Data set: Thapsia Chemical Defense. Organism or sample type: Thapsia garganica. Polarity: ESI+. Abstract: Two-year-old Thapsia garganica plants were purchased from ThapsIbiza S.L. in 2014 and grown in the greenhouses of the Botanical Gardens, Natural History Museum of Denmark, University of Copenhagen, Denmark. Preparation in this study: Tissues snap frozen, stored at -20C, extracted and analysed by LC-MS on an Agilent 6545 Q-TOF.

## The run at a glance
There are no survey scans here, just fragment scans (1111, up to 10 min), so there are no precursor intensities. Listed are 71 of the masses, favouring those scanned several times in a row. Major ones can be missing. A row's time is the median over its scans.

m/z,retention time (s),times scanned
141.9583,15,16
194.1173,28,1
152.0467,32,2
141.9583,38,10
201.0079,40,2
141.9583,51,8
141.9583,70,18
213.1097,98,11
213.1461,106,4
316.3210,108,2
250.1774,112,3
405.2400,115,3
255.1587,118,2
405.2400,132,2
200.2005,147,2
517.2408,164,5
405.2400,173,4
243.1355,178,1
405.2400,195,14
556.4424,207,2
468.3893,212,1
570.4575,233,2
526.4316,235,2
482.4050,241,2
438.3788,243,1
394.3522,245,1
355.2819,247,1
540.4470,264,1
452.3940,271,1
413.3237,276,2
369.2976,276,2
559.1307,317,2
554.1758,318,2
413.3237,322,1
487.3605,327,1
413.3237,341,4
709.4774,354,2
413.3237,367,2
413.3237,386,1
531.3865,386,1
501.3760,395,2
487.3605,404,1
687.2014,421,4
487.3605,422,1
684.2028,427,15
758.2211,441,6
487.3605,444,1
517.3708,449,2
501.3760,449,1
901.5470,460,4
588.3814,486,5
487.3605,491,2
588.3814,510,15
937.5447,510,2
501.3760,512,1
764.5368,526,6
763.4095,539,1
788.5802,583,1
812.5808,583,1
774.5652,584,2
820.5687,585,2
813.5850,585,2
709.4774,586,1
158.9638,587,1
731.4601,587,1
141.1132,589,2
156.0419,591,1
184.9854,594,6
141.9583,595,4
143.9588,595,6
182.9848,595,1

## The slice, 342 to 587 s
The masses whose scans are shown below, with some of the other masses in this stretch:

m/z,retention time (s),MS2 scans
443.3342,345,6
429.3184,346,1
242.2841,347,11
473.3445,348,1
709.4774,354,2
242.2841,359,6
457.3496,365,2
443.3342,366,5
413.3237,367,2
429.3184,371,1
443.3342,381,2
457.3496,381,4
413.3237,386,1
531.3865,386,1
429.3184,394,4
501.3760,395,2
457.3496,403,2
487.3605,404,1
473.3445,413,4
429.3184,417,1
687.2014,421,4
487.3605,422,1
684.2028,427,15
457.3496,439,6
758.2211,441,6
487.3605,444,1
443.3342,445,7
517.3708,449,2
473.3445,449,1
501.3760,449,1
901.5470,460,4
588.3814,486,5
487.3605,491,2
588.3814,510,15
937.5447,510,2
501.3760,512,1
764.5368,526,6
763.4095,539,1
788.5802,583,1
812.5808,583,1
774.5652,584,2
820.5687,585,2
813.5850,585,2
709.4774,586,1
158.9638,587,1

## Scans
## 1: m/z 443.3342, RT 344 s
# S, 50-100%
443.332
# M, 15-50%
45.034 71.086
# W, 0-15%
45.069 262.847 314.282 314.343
Best ion formula, uncertain: C23H48NaO6+. This scan alone may not settle the call. Estimated probability 0.62.
Structure candidates for C23H48O6 [M+Na]+, most likely first: 2-[2-[2-[2-(2-tridecoxyethoxy)ethoxy]ethoxy]ethoxy]ethanol, CCCCCCCCCCCCCOCCOCCOCCOCCOCCO 0.15; other 0.85
Fragment ions: m/z 45.034 C2H5O+; m/z 71.086 C5H11+; m/z 443.332 precursor

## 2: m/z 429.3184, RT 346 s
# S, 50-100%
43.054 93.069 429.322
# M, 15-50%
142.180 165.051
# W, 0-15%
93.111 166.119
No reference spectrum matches. Formula: undetermined. Low-mass fragments fit 43.054 C3H7+.

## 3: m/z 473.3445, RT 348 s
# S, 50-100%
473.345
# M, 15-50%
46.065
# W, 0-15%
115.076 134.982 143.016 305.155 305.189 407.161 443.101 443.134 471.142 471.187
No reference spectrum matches. Formula: undetermined. Low-mass fragments fit 115.076 C6H11O2+, 46.065 C2H8N+.

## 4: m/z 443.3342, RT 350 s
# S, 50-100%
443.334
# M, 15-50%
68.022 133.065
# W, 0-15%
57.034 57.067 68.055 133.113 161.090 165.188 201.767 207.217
Best ion formula, uncertain: C23H48NaO6+. This scan alone may not settle the call. Estimated probability 0.69.
Structure candidates for C23H48O6 [M+Na]+, most likely first: 2-[2-[2-[2-(2-tridecoxyethoxy)ethoxy]ethoxy]ethoxy]ethanol, CCCCCCCCCCCCCOCCOCCOCCOCCOCCO 0.18; other 0.82
Fragment ions: m/z 57.034 C3H5O+; m/z 133.065 C9H9O+; m/z 443.334 precursor

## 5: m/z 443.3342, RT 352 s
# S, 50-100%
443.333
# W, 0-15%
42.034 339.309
Best ion formula, uncertain: C23H48NaO6+. This scan alone may not settle the call.

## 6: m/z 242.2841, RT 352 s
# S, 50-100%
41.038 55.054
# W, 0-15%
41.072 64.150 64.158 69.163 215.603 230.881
Composition C16H36N+; not identified further. Estimated probability 1.00. Likely class: Organonitrogen compounds.
Fragment ions: m/z 41.038 C3H5+; m/z 55.054 C4H7+

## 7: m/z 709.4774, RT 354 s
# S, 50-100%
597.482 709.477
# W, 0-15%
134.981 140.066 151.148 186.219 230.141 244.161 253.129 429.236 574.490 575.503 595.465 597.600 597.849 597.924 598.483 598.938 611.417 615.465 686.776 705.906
[M+Na]+ of C38H71O8P; a weak lead is CCCCCC=CCC=CCCCCCCCC(=O)OC(COC(=O)CCCCCCCCCCCCCCC)COP(=O)(O)OC or something close to it. Estimated probability 0.54. Likely class: Glycerophospholipids.
Fragment ions: m/z 134.981 CH5NaO4P+; m/z 151.148 C11H19+; m/z 709.477 precursor

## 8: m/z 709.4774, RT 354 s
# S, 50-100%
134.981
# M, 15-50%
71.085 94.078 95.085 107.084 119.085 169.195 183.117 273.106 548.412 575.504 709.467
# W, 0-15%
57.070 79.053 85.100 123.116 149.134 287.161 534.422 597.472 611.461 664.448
[M+Na]+ of C38H71O8P; a weak lead is CCCCCC=CCC=CCCCCCCCC(=O)OC(COC(=O)CCCCCCCCCCCCCCC)COP(=O)(O)OC or something close to it. Estimated probability 0.57.
Structure candidates for C38H71O8P [M+Na]+, most likely first: CCCCCC=CCC=CCCCCCCCC(=O)OC(COC(=O)CCCCCCCCCCCCCCC)COP(=O)(O)OC 0.05; CCCC=CCCCCCCCC(=O)OCC(COP(=O)(O)OC)OC(=O)CCCCCCCCCC=CCCCCCCCCC 0.05; CCCC=CCC=CCCCCCCCC(=O)OC(COC(=O)CCCCCCCCCCCCCCCCC)COP(=O)(O)OC 0.05; CCCCCC=CCC=CCCCCCCCCCC(=O)OC(COC(=O)CCCCCCCCCCCCC)COP(=O)(O)OC 0.05; CCCCCC=CCC=CCCCCCCCCCCCC(=O)OC(COC(=O)CCCCCCCCCCC)COP(=O)(O)OC 0.05; other 0.75
Fragment ions: m/z 57.070 C4H9+; m/z 71.085 C5H11+; m/z 95.085 C7H11+; m/z 119.085 C9H11+; m/z 123.116 C9H15+; m/z 134.981 CH5NaO4P+; m/z 169.195 C12H25+; m/z 183.117 C14H15+; m/z 575.504 C37H67O4+; m/z 709.467 precursor

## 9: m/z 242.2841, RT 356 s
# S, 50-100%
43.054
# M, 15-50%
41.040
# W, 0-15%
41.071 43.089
Composition C16H36N+; not identified further. Estimated probability 1.00. Likely class: Organonitrogen compounds.
Fragment ions: m/z 41.040 C3H5+; m/z 43.054 C3H7+

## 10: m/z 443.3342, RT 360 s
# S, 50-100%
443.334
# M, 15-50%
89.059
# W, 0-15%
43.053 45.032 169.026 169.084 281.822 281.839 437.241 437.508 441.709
Best ion formula, uncertain: C23H48NaO6+. This scan alone may not settle the call.

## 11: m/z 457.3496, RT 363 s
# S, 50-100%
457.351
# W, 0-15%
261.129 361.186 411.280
Best ion formula, uncertain: C24H50NaO6+. This scan alone may not settle the call.

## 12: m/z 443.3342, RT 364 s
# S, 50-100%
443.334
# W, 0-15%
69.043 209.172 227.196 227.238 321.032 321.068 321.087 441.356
Best ion formula, uncertain: C23H48NaO6+. This scan alone may not settle the call.

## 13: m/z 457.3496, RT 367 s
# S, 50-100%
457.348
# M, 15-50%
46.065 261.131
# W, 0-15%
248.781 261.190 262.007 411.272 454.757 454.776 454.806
Best ion formula, uncertain: C24H50NaO6+. This scan alone may not settle the call.

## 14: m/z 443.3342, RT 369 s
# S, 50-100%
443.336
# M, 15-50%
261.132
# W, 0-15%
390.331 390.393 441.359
Best ion formula, uncertain: C23H48NaO6+. This scan alone may not settle the call.

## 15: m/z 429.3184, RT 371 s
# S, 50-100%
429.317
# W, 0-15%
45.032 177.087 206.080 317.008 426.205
Best ion formula, uncertain: C22H46NaO6+. This scan alone may not settle the call.

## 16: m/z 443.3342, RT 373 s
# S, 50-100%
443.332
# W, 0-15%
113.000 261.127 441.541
Best ion formula, uncertain: C23H48NaO6+. This scan alone may not settle the call.

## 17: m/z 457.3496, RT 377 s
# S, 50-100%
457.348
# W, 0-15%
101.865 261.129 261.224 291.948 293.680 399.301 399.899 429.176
Best ion formula, uncertain: C24H50NaO6+. This scan alone may not settle the call.

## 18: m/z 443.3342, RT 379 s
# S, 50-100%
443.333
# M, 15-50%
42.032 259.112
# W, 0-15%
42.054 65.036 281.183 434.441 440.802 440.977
Best ion formula, uncertain: C23H48NaO6+. This scan alone may not settle the call.

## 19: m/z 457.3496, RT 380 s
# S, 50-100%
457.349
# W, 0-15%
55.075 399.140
Best ion formula, uncertain: C24H50NaO6+. This scan alone may not settle the call.

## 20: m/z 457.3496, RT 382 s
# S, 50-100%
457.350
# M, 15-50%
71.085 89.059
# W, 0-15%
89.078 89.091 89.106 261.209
Likely formula C24H50O6 ([M+Na]+, ion C24H50NaO6+). This scan alone may not settle the call. Estimated probability 0.75.
Structure candidates for C24H50O6 [M+Na]+, most likely first: CCCCCCCCCCCCCCOCCOCCOCCOCCOCCO 0.39; CCCCCCCCCCCCC(OCCOCCOCCOCCO)C(C)(C)O 0.03; other 0.58
Fragment ions: m/z 71.085 C5H11+; m/z 457.350 precursor

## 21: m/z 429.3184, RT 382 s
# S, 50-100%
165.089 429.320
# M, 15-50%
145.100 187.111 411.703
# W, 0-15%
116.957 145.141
Best ion formula, uncertain: C22H46NaO6+. This scan alone may not settle the call. Estimated probability 0.82.
Fragment ions: m/z 145.100 C11H13+; m/z 429.320 precursor

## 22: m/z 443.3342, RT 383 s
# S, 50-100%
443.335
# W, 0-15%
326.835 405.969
Best ion formula, uncertain: C23H48NaO6+. This scan alone may not settle the call.

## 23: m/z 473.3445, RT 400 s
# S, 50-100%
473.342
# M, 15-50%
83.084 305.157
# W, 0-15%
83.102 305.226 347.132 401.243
Best ion formula, uncertain: C24H50NaO7+. This scan alone may not settle the call.

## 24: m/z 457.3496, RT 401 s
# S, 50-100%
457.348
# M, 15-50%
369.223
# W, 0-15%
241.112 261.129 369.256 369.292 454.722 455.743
Best ion formula, uncertain: C24H50NaO6+. This scan alone may not settle the call.

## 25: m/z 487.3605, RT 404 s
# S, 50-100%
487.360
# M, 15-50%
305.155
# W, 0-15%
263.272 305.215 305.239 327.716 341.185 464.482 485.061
[M+Na]+ of C25H52O7; a weak lead is CCCCCCCCCCCCCOCCOCCOCCOCCOCCOCCO or something close to it. This scan alone may not settle the call. Estimated probability 0.50.
Fragment ions: m/z 263.272 C19H35+; m/z 305.155 C12H26NaO7+; m/z 487.360 precursor

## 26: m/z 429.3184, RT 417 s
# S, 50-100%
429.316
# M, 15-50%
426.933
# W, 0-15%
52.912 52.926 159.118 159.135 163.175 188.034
Best ion formula, uncertain: C22H46NaO6+. This scan alone may not settle the call.

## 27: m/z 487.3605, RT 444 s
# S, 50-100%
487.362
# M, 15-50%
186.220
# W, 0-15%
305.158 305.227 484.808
Best ion formula, uncertain: C25H52NaO7+. This scan alone may not settle the call.

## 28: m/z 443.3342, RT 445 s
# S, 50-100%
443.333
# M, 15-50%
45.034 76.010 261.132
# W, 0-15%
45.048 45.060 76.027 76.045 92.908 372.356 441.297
Best ion formula, uncertain: C23H48NaO6+. This scan alone may not settle the call. Estimated probability 0.86.
Structure candidates for C23H48O6 [M+Na]+, most likely first: 2-[2-[2-[2-(2-tridecoxyethoxy)ethoxy]ethoxy]ethoxy]ethanol, CCCCCCCCCCCCCOCCOCCOCCOCCOCCO 0.22; CC(C)CCCCCCCCCCOCCOCCOCCOCCOCCO 0.05; CCCCCCCCCC(CCC)OCCOCCOCCOCCOCCO 0.03; other 0.70
Fragment ions: m/z 45.034 C2H5O+; m/z 261.132 C10H22NaO6+; m/z 443.333 precursor

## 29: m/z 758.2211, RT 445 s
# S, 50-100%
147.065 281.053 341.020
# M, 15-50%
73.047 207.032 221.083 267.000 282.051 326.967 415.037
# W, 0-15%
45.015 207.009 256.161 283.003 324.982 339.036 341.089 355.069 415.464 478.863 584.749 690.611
Reads as siloxane background ion. Estimated probability 0.95.

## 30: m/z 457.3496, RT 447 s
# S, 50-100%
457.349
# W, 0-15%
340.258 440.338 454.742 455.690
Best ion formula, uncertain: C24H50NaO6+. This scan alone may not settle the call.

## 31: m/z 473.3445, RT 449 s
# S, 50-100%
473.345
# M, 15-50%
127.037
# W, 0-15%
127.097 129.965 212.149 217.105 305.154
[M+Na]+ of C24H50O7; a weak lead is Hexaethylene glycol monododecyl ether, CCCCCCCCCCCCOCCOCCOCCOCCOCCOCCO or something close to it. This scan alone may not settle the call. Estimated probability 0.66.
Fragment ions: m/z 127.037 C4H8NaO3+; m/z 305.154 C12H26NaO7+; m/z 473.345 precursor

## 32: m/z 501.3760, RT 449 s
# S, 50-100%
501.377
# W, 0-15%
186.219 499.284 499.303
Best ion formula, uncertain: C26H54NaO7+. This scan alone may not settle the call.

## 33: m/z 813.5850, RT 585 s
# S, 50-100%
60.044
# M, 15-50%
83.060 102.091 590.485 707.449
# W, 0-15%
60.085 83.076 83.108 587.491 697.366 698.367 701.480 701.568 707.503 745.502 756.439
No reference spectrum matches. Formula: undetermined. Low-mass fragments fit 83.060 C4H7N2+, 60.044 C2H6NO+.

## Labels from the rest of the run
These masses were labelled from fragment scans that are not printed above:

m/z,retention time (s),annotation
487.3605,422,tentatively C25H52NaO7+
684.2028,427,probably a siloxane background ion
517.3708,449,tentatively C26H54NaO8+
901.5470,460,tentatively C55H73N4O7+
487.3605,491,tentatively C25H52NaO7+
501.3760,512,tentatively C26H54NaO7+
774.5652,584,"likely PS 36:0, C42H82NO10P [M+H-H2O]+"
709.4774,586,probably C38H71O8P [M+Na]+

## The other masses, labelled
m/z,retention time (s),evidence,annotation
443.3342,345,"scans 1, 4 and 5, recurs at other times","tentatively C23H48NaO6+ (perhaps background, or a peak's tail)"
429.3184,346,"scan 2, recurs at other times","no label (perhaps background, or a peak's tail)"
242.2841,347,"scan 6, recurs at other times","C16H36N+ (perhaps background, or a peak's tail)"
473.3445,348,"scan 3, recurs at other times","no label (perhaps background, or a peak's tail)"
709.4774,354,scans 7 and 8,"tentatively CCCCCC=CCC=CCCCCCCCC(=O)OC(COC(=O)CCCCCCCCCCCCCCC)COP(=O)(O)OC or an isomer, C38H71O8P [M+Na]+"
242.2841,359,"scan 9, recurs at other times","C16H36N+ (perhaps background, or a peak's tail)"
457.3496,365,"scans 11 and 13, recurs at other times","tentatively C24H50NaO6+ (perhaps background, or a peak's tail)"
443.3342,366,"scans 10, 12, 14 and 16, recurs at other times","tentatively C23H48NaO6+ (perhaps background, or a peak's tail)"
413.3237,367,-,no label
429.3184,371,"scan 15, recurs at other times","tentatively C22H46NaO6+ (perhaps background, or a peak's tail)"
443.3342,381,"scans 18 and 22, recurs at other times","tentatively C23H48NaO6+ (perhaps background, or a peak's tail)"
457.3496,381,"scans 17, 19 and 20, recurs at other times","probably C24H50O6 [M+Na]+ (perhaps background, or a peak's tail)"
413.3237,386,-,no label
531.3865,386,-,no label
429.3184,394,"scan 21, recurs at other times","tentatively C22H46NaO6+ (perhaps background, or a peak's tail)"
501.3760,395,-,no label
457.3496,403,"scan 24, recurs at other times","tentatively C24H50NaO6+ (perhaps background, or a peak's tail)"
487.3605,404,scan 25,"tentatively CCCCCCCCCCCCCOCCOCCOCCOCCOCCOCCO or an isomer, C25H52O7 [M+Na]+, usually a lab contaminant"
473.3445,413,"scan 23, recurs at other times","tentatively C24H50NaO7+ (perhaps background, or a peak's tail)"
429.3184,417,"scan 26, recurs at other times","tentatively C22H46NaO6+ (perhaps background, or a peak's tail)"
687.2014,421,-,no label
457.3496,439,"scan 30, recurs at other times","tentatively C24H50NaO6+ (perhaps background, or a peak's tail)"
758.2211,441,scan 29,probably a siloxane background ion
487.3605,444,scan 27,tentatively C25H52NaO7+
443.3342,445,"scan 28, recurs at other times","tentatively C23H48NaO6+ (perhaps background, or a peak's tail)"
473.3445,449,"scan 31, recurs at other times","tentatively Hexaethylene glycol monododecyl ether or an isomer, C24H50O7 [M+Na]+, usually a lab contaminant (perhaps background, or a peak's tail)"
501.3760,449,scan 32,tentatively C26H54NaO7+
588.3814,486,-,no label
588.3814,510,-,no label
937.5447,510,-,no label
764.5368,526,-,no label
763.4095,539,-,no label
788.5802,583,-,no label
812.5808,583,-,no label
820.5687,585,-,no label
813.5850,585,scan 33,no label
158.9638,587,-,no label